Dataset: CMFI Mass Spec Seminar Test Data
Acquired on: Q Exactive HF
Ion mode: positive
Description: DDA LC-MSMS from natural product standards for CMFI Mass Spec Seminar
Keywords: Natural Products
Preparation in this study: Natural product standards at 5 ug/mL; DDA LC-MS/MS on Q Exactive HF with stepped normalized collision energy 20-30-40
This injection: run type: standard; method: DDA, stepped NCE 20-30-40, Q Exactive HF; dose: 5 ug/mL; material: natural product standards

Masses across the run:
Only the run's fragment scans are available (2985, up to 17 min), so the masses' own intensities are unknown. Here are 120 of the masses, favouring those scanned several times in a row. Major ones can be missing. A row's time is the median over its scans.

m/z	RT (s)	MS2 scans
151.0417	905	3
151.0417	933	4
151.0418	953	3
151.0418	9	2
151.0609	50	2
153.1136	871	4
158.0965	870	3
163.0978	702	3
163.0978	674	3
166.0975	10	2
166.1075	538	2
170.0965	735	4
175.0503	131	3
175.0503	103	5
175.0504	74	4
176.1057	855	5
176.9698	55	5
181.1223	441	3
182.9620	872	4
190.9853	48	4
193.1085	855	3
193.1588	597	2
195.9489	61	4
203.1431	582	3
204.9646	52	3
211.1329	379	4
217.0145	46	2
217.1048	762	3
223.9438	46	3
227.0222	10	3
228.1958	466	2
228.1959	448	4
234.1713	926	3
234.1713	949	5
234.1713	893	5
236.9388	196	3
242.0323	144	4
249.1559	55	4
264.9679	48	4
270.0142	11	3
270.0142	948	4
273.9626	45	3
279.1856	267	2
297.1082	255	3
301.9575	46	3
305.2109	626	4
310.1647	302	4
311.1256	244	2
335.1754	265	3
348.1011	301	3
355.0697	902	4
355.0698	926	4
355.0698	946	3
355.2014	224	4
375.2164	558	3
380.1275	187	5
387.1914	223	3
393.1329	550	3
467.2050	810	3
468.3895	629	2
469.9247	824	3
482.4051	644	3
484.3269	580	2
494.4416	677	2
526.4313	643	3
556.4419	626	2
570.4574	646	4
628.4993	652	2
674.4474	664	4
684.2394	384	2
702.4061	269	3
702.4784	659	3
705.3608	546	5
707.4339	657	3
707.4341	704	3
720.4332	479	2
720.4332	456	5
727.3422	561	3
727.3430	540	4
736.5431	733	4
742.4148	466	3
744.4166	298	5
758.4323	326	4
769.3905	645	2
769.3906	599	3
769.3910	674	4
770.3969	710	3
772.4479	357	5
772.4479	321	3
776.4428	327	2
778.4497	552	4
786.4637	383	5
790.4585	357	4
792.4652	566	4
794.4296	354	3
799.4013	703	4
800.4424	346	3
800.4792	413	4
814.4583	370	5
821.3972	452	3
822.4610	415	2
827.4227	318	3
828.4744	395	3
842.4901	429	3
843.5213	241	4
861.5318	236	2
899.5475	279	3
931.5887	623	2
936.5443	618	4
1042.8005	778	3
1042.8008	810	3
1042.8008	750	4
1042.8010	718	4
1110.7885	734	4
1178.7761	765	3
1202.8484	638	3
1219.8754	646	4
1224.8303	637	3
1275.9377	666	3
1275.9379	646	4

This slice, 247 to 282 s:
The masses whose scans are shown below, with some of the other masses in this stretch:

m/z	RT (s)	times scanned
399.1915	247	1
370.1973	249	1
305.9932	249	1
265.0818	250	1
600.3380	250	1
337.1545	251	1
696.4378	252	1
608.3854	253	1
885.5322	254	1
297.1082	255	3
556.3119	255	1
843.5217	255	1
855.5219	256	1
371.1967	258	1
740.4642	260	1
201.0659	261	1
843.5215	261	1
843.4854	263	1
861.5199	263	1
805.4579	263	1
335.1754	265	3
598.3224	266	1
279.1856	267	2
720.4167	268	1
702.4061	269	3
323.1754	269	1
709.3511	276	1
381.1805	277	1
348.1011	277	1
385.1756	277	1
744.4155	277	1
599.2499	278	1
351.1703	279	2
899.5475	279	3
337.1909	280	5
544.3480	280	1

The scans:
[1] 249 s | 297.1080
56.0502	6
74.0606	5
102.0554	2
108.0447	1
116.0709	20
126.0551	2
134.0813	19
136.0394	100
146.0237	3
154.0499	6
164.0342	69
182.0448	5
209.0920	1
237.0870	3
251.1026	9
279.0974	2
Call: C13H16N2O6, [M+H]+: methyl 2-[(3-formamido-2-hydroxybenzoyl)amino]-3-hydroxybutanoate or an isomer (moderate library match). COC(=O)C(NC(=O)c1cccc(NC=O)c1O)C(C)O.
Peak assignments:
m/z 279.0974 C13H15N2O5+
m/z 251.1026 C12H15N2O4+
m/z 237.0870 C11H13N2O4+
m/z 182.0448 C8H8NO4+
m/z 164.0342 C8H6NO3+
m/z 154.0499 C7H8NO3+
m/z 136.0394 C7H6NO2+
m/z 134.0813 C5H12NO3+
m/z 126.0551 C6H8NO2+
m/z 116.0709 C5H10NO2+
m/z 108.0447 C6H6NO+
m/z 102.0554 C4H8NO2+
m/z 74.0606 C3H8NO+

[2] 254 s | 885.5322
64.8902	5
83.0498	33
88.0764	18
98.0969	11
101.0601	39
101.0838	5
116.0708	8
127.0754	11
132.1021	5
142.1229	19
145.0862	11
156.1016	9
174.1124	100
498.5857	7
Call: [M+H]+ of C45H76N2O15; best candidate, uncertain: spiramycin II, COC1C(OC(C)=O)CC(=O)OC(C)CC=CC=CC(OC2CCC(N(C)C)C(C)O2)C(C)CC(CC=O)C1OC1OC(C)C(OC2CC(C)(O)C(O)C(C)O2)C(N(C)C)C1O.
Structure candidates for C45H76N2O15 [M+H]+, most likely first:
spiramycin II, COC1C(OC(C)=O)CC(=O)OC(C)CC=CC=CC(OC2CCC(N(C)C)C(C)O2)C(C)CC(CC=O)C1OC1OC(C)C(OC2CC(C)(O)C(O)C(C)O2)C(N(C)C)C1O: 50%
COC1C(O)CC(=O)OC(C)CC=CC=CC(OC2CCC(N(C)C)C(C)O2)C(C)CC(CC=O)C1OC1OC(C)C(OC2CC(C)(O)C(O)C(C)O2)C(N(C)C)C1OC(C)=O: 8%
other: 42%
Peak assignments:
m/z 174.1124 C8H16NO3+
m/z 156.1016 C8H14NO2+
m/z 145.0862 C7H13O3+
m/z 142.1229 C8H16NO+
m/z 132.1021 C6H14NO2+
m/z 127.0754 C7H11O2+
m/z 116.0708 C5H10NO2+
m/z 101.0601 C5H9O2+
m/z 98.0969 C6H12N+
m/z 88.0764 C4H10NO+
m/z 83.0498 C5H7O+

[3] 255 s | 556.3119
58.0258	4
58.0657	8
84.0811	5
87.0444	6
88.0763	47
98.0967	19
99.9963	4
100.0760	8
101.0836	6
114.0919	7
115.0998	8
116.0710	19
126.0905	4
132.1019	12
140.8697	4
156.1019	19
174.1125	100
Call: The ion is C28H46NO10+. Likely class: Organooxygen compounds.
Peak assignments:
m/z 174.1125 C8H16NO3+
m/z 156.1019 C8H14NO2+
m/z 132.1019 C6H14NO2+
m/z 116.0710 C5H10NO2+
m/z 114.0919 C6H12NO+
m/z 100.0760 C5H10NO+
m/z 98.0967 C6H12N+
m/z 88.0763 C4H10NO+
m/z 87.0444 C4H7O2+
m/z 84.0811 C5H10N+
m/z 58.0657 C3H8N+

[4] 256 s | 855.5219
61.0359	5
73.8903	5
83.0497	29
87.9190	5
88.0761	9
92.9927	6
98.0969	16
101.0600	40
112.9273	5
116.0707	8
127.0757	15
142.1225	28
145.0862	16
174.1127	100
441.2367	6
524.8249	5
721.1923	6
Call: Tentatively C=COC1C(O)CC(=O)OC(C)CC=CC=CC(OC2CCC(N(C)C)C(C)O2)C(C)CC(CC=O)C1OC1OC(C)C(OC2CC(C)(O)C(O)C(C)O2)C(N(C)C)C1O or a related isomer (C44H74N2O14, [M+H]+).
Structure candidates for C44H74N2O14 [M+H]+, most likely first:
C=COC1C(O)CC(=O)OC(C)CC=CC=CC(OC2CCC(N(C)C)C(C)O2)C(C)CC(CC=O)C1OC1OC(C)C(OC2CC(C)(O)C(O)C(C)O2)C(N(C)C)C1O: 35%
17-Methylenespiramycin, C=C(C=O)C1CC(C)C(OC2CCC(N(C)C)C(C)O2)C=CC=CCC(C)OC(=O)CC(O)C(OC)C1OC1OC(C)C(OC2CC(C)(O)C(O)C(C)O2)C(N(C)C)C1O: 29%
CC(=O)OC1CC(=O)OC(C)CC=CC=CC(OC2CCC(N(C)C)C(C)O2)C(C)CC(CC=O)C(OC2OC(C)C(OC3CC(C)(O)C(O)C(C)O3)C(N(C)C)C2O)C1: 3%
other: 33%
Peak assignments:
m/z 174.1127 C8H16NO3+
m/z 145.0862 C7H13O3+
m/z 142.1225 C8H16NO+
m/z 127.0757 C7H11O2+
m/z 116.0707 C5H10NO2+
m/z 101.0600 C5H9O2+
m/z 98.0969 C6H12N+
m/z 88.0761 C4H10NO+
m/z 83.0497 C5H7O+

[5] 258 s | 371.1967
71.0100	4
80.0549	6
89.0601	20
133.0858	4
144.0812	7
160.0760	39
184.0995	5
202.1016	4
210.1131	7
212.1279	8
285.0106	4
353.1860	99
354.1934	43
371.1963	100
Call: Ion C21H27N2O4+, likely [M+H]+ of C21H26N2O4; structure open.
Structure candidates for C21H26N2O4 [M+H]+, most likely first:
COC(=O)C1C(O)CCC2CN3CCC4(O)C(=Nc5ccccc54)C3CC21: 27%
COC(=O)C1C(O)CCC2CN3CCc4c(n(O)c5ccccc45)C3CC21: 9%
Yohimbine beta-N-oxide, COC(=O)C1C(O)CCC2C[N+]3([O-])CCc4c([nH]c5ccccc45)C3CC21: 4%
other: 60%
Peak assignments:
m/z 371.1963 C21H27N2O4+ (precursor)
m/z 354.1934 C21H26N2O3+•
m/z 353.1860 C21H25N2O3+
m/z 212.1279 C11H18NO3+
m/z 210.1131 C11H16NO3+
m/z 160.0760 C10H10NO+
m/z 144.0812 C10H10N+

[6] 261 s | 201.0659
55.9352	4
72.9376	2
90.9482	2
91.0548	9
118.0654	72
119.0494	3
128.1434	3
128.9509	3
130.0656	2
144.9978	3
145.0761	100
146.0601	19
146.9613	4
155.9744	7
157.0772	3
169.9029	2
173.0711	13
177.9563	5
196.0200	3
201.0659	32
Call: The ion is C11H9N2O2+.
Peak assignments:
m/z 201.0659 C11H9N2O2+ (precursor)
m/z 173.0711 C10H9N2O+
m/z 146.0601 C9H8NO+
m/z 145.0761 C9H9N2+
m/z 118.0654 C8H8N+
m/z 91.0548 C7H7+

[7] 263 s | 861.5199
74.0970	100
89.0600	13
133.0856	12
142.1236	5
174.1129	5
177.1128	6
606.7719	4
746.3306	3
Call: By mass alone: 133.0856 C6H13O3+, 89.0600 C4H9O2+. No formula scored well. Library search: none.

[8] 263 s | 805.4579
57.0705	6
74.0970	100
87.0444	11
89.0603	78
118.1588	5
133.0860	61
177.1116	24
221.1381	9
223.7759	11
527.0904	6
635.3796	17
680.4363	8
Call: By mass alone: 133.0860 C6H13O3+, 87.0444 C4H7O2+. Often a marker: 133.0860 (polyethylene glycol unit); isomers are possible. No formula scored well. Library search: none.

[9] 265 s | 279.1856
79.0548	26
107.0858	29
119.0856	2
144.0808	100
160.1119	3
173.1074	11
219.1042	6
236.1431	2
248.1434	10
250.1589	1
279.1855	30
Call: Ion C19H23N2+, likely [M+H]+ of C19H22N2; structure open.
Structure candidates for C19H22N2 [M+H]+, most likely first:
CCC1=CC2CC3c4[nH]c5ccccc5c4CCN(C2)C13: 33%
CCC12C=CC3C(C1)c1[nH]c4ccccc4c1CCN3C2: 6%
CC1=CCC2C(C1)CN1CCc3c([nH]c4ccccc34)C21: 5%
CCC1=CC2CCC1N1CCc3c([nH]c4ccccc34)C21 (in silico): 3%
other: 53%
Peak assignments:
m/z 279.1855 C19H23N2+ (precursor)
m/z 248.1434 C18H18N+
m/z 173.1074 C11H13N2+
m/z 144.0808 C10H10N+
m/z 107.0858 C8H11+
m/z 79.0548 C6H7+

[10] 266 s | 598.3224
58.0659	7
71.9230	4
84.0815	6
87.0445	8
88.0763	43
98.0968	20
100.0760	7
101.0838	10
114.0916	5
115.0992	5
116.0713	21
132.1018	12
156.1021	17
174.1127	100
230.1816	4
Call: Tentatively COC1C(OC(C)=O)CC(=O)OC(C)CC=CC=CC(=O)C(C)CC(CC=O)C1OC1OC(C)C(O)C(N(C)C)C1O or a related isomer (C30H47NO11, [M+H]+).
Structure candidates for C30H47NO11 [M+H]+, most likely first:
COC1C(OC(C)=O)CC(=O)OC(C)CC=CC=CC(=O)C(C)CC(CC=O)C1OC1OC(C)C(O)C(N(C)C)C1O: 41%
other: 59%
Peak assignments:
m/z 174.1127 C8H16NO3+
m/z 156.1021 C8H14NO2+
m/z 132.1018 C6H14NO2+
m/z 116.0713 C5H10NO2+
m/z 114.0916 C6H12NO+
m/z 100.0760 C5H10NO+
m/z 98.0968 C6H12N+
m/z 88.0763 C4H10NO+
m/z 87.0445 C4H7O2+
m/z 84.0815 C5H10N+
m/z 58.0659 C3H8N+

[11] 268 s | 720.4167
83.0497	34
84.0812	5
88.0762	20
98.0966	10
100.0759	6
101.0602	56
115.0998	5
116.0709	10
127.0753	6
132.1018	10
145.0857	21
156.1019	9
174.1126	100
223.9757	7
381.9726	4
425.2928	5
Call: Ion C35H62NO14+, likely [M+H]+ of C35H61NO14; structure open.
Peak assignments:
m/z 174.1126 C8H16NO3+
m/z 156.1019 C8H14NO2+
m/z 145.0857 C7H13O3+
m/z 132.1018 C6H14NO2+
m/z 127.0753 C7H11O2+
m/z 116.0709 C5H10NO2+
m/z 101.0602 C5H9O2+
m/z 100.0759 C5H10NO+
m/z 98.0966 C6H12N+
m/z 88.0762 C4H10NO+
m/z 84.0812 C5H10N+
m/z 83.0497 C5H7O+

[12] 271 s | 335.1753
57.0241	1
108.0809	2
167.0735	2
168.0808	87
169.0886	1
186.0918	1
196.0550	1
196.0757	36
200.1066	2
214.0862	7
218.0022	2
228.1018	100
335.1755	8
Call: Ion C21H23N2O2+, likely [M+H]+ of C21H22N2O2; structure open.
Structure candidates, most likely first:
C=C(C(=O)OC)c1[nH]c2ccccc2c1CC[n+]1cccc(CC)c1 as [M]+: 6%
Lochnericine, CCC12CC(C(=O)OC)=C3Nc4ccccc4C34CCN(CC3OC31)C42 as [M+H-H2O]+: 5%
C=CC12C=CCN3CCC4(C(=C(C(=O)OC)C1)Nc1ccccc14)C32 as [M+H]+: 4%
other: 85%
Peak assignments:
m/z 335.1755 C21H23N2O2+ (precursor)
m/z 228.1018 C14H14NO2+
m/z 214.0862 C13H12NO2+
m/z 196.0757 C13H10NO+
m/z 168.0808 C12H10N+

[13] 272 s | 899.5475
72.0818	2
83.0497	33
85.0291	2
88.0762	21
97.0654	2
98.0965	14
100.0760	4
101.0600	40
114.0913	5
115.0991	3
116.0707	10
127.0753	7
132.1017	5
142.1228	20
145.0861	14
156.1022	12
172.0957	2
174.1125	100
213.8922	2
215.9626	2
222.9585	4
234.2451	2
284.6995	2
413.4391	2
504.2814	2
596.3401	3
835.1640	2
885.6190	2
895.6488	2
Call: Ion C46H79N2O15+, likely [M+H]+ of C46H78N2O15; structure open. Likely class: Organooxygen compounds.
Structure candidates for C46H78N2O15 [M+H]+, most likely first:
Spiramycin III, CCC(=O)OC1CC(=O)OC(C)CC=CC=CC(OC2CCC(N(C)C)C(C)O2)C(C)CC(CC=O)C(OC2OC(C)C(OC3CC(C)(O)C(O)C(C)O3)C(N(C)C)C2O)C1OC: 48%
CCC(=O)OC1CC(=O)OC(C)CC=CC=CC(OC2CCC(N(C)C)C(C)O2)C(C)CC(OC=O)C(OC2OC(C)C(OC3CC(C)(O)C(O)C(C)O3)C(N(C)C)C2O)C1CC: 3%
CCC(=O)OC1C(OC2C(CC=O)CC(C)C(OC3CCC(N(C)C)C(C)O3)C=CC=CCC(C)OC(=O)CC(O)C2OC)OC(C)C(OC2CC(C)(O)C(O)C(C)O2)C1N(C)C: 3%
COC1C(OC(C)=O)CC(=O)OC(C)CC=CC=CC(OC2CCC(N(C)C)C(C)O2)C(C)CC(CC=O)C1OC1OC(C)C(OC2CC(C)(OC)C(O)C(C)O2)C(N(C)C)C1O (in silico): 3%
other: 43%
Peak assignments:
m/z 174.1125 C8H16NO3+
m/z 156.1022 C8H14NO2+
m/z 145.0861 C7H13O3+
m/z 142.1228 C8H16NO+
m/z 132.1017 C6H14NO2+
m/z 127.0753 C7H11O2+
m/z 116.0707 C5H10NO2+
m/z 114.0913 C6H12NO+
m/z 101.0600 C5H9O2+
m/z 98.0965 C6H12N+
m/z 88.0762 C4H10NO+
m/z 83.0497 C5H7O+

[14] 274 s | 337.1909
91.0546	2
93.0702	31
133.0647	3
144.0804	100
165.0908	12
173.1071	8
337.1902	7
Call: C21H24N2O2, seen as [M+H]+. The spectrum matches Catharanthine, CCC1=CC2CN3CCc4c([nH]c5ccccc45)C(C(=O)OC)(C2)C13 (MSI level 2).
Peak assignments:
m/z 337.1902 C21H25N2O2+ (precursor)
m/z 173.1071 C11H13N2+
m/z 165.0908 C10H13O2+
m/z 144.0804 C10H10N+
m/z 133.0647 C9H9O+
m/z 93.0702 C7H9+
m/z 91.0546 C7H7+

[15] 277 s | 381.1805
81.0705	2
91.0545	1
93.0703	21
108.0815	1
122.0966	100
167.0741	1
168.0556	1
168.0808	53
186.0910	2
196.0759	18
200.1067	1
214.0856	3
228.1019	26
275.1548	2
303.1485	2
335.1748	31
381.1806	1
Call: Ion C22H25N2O4+, likely [M+H]+ of C22H24N2O4; structure open.
Peak assignments:
m/z 381.1806 C22H25N2O4+ (precursor)
m/z 335.1748 C21H23N2O2+
m/z 228.1019 C14H14NO2+
m/z 196.0759 C13H10NO+
m/z 168.0808 C12H10N+
m/z 122.0966 C8H12N+
m/z 93.0703 C7H9+

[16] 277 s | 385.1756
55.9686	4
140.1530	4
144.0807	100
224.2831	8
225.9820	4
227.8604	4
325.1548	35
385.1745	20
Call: The ion is C21H25N2O5+.
Peak assignments:
m/z 385.1745 C21H25N2O5+ (precursor)
m/z 325.1548 C19H21N2O3+
m/z 144.0807 C10H10N+

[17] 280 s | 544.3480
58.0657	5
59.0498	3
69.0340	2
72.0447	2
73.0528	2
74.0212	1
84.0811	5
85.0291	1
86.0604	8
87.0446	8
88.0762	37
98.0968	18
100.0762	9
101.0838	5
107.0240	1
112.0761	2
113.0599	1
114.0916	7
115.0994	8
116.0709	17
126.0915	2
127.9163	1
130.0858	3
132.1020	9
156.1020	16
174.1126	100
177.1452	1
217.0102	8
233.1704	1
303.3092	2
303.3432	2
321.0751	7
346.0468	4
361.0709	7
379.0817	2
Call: Ion C28H50NO9+, likely [M+H]+ of C28H49NO9; structure open.
Peak assignments:
m/z 174.1126 C8H16NO3+
m/z 156.1020 C8H14NO2+
m/z 132.1020 C6H14NO2+
m/z 116.0709 C5H10NO2+
m/z 114.0916 C6H12NO+
m/z 100.0762 C5H10NO+
m/z 98.0968 C6H12N+
m/z 88.0762 C4H10NO+
m/z 87.0446 C4H7O2+
m/z 86.0604 C4H8NO+
m/z 84.0811 C5H10N+
m/z 58.0657 C3H8N+

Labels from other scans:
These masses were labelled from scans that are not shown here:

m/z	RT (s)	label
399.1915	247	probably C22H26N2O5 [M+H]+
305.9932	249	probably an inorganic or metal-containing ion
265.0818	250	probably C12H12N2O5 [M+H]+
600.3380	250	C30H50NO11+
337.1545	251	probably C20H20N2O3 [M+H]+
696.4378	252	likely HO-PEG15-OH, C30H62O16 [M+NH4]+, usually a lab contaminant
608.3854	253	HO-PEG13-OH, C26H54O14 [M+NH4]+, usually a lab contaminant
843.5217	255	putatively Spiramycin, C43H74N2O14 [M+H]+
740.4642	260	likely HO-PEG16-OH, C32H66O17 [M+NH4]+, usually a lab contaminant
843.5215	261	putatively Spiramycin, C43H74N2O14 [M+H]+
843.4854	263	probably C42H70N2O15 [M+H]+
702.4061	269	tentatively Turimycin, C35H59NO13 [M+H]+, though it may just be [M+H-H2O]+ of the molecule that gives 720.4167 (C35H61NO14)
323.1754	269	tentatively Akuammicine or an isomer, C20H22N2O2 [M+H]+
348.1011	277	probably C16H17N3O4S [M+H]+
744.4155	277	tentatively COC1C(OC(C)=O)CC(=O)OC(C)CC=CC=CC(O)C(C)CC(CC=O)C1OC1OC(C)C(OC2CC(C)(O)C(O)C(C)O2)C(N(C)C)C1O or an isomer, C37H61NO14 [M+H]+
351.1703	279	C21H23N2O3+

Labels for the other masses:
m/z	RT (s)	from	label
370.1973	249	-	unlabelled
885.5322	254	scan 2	tentatively spiramycin II, C45H76N2O15 [M+H]+
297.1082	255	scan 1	tentatively methyl 2-[(3-formamido-2-hydroxybenzoyl)amino]-3-hydroxybutanoate or an isomer, C13H16N2O6 [M+H]+
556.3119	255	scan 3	C28H46NO10+
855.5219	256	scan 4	tentatively C=COC1C(O)CC(=O)OC(C)CC=CC=CC(OC2CCC(N(C)C)C(C)O2)C(C)CC(CC=O)C1OC1OC(C)C(OC2CC(C)(O)C(O)C(C)O2)C(N(C)C)C1O or an isomer, C44H74N2O14 [M+H]+
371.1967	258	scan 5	probably C21H26N2O4 [M+H]+
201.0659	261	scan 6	C11H9N2O2+
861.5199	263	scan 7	unlabelled
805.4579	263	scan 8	unlabelled
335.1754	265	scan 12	probably C21H22N2O2 [M+H]+
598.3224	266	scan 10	tentatively COC1C(OC(C)=O)CC(=O)OC(C)CC=CC=CC(=O)C(C)CC(CC=O)C1OC1OC(C)C(O)C(N(C)C)C1O or an isomer, C30H47NO11 [M+H]+
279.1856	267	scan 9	probably C19H22N2 [M+H]+
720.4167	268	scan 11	probably C35H61NO14 [M+H]+
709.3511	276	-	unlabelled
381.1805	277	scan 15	probably C22H24N2O4 [M+H]+
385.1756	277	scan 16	C21H25N2O5+
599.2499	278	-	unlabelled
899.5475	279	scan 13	probably C46H78N2O15 [M+H]+
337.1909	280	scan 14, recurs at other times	putatively Catharanthine, C21H24N2O2 [M+H]+ (perhaps background, or a peak's tail)
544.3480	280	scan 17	probably C28H49NO9 [M+H]+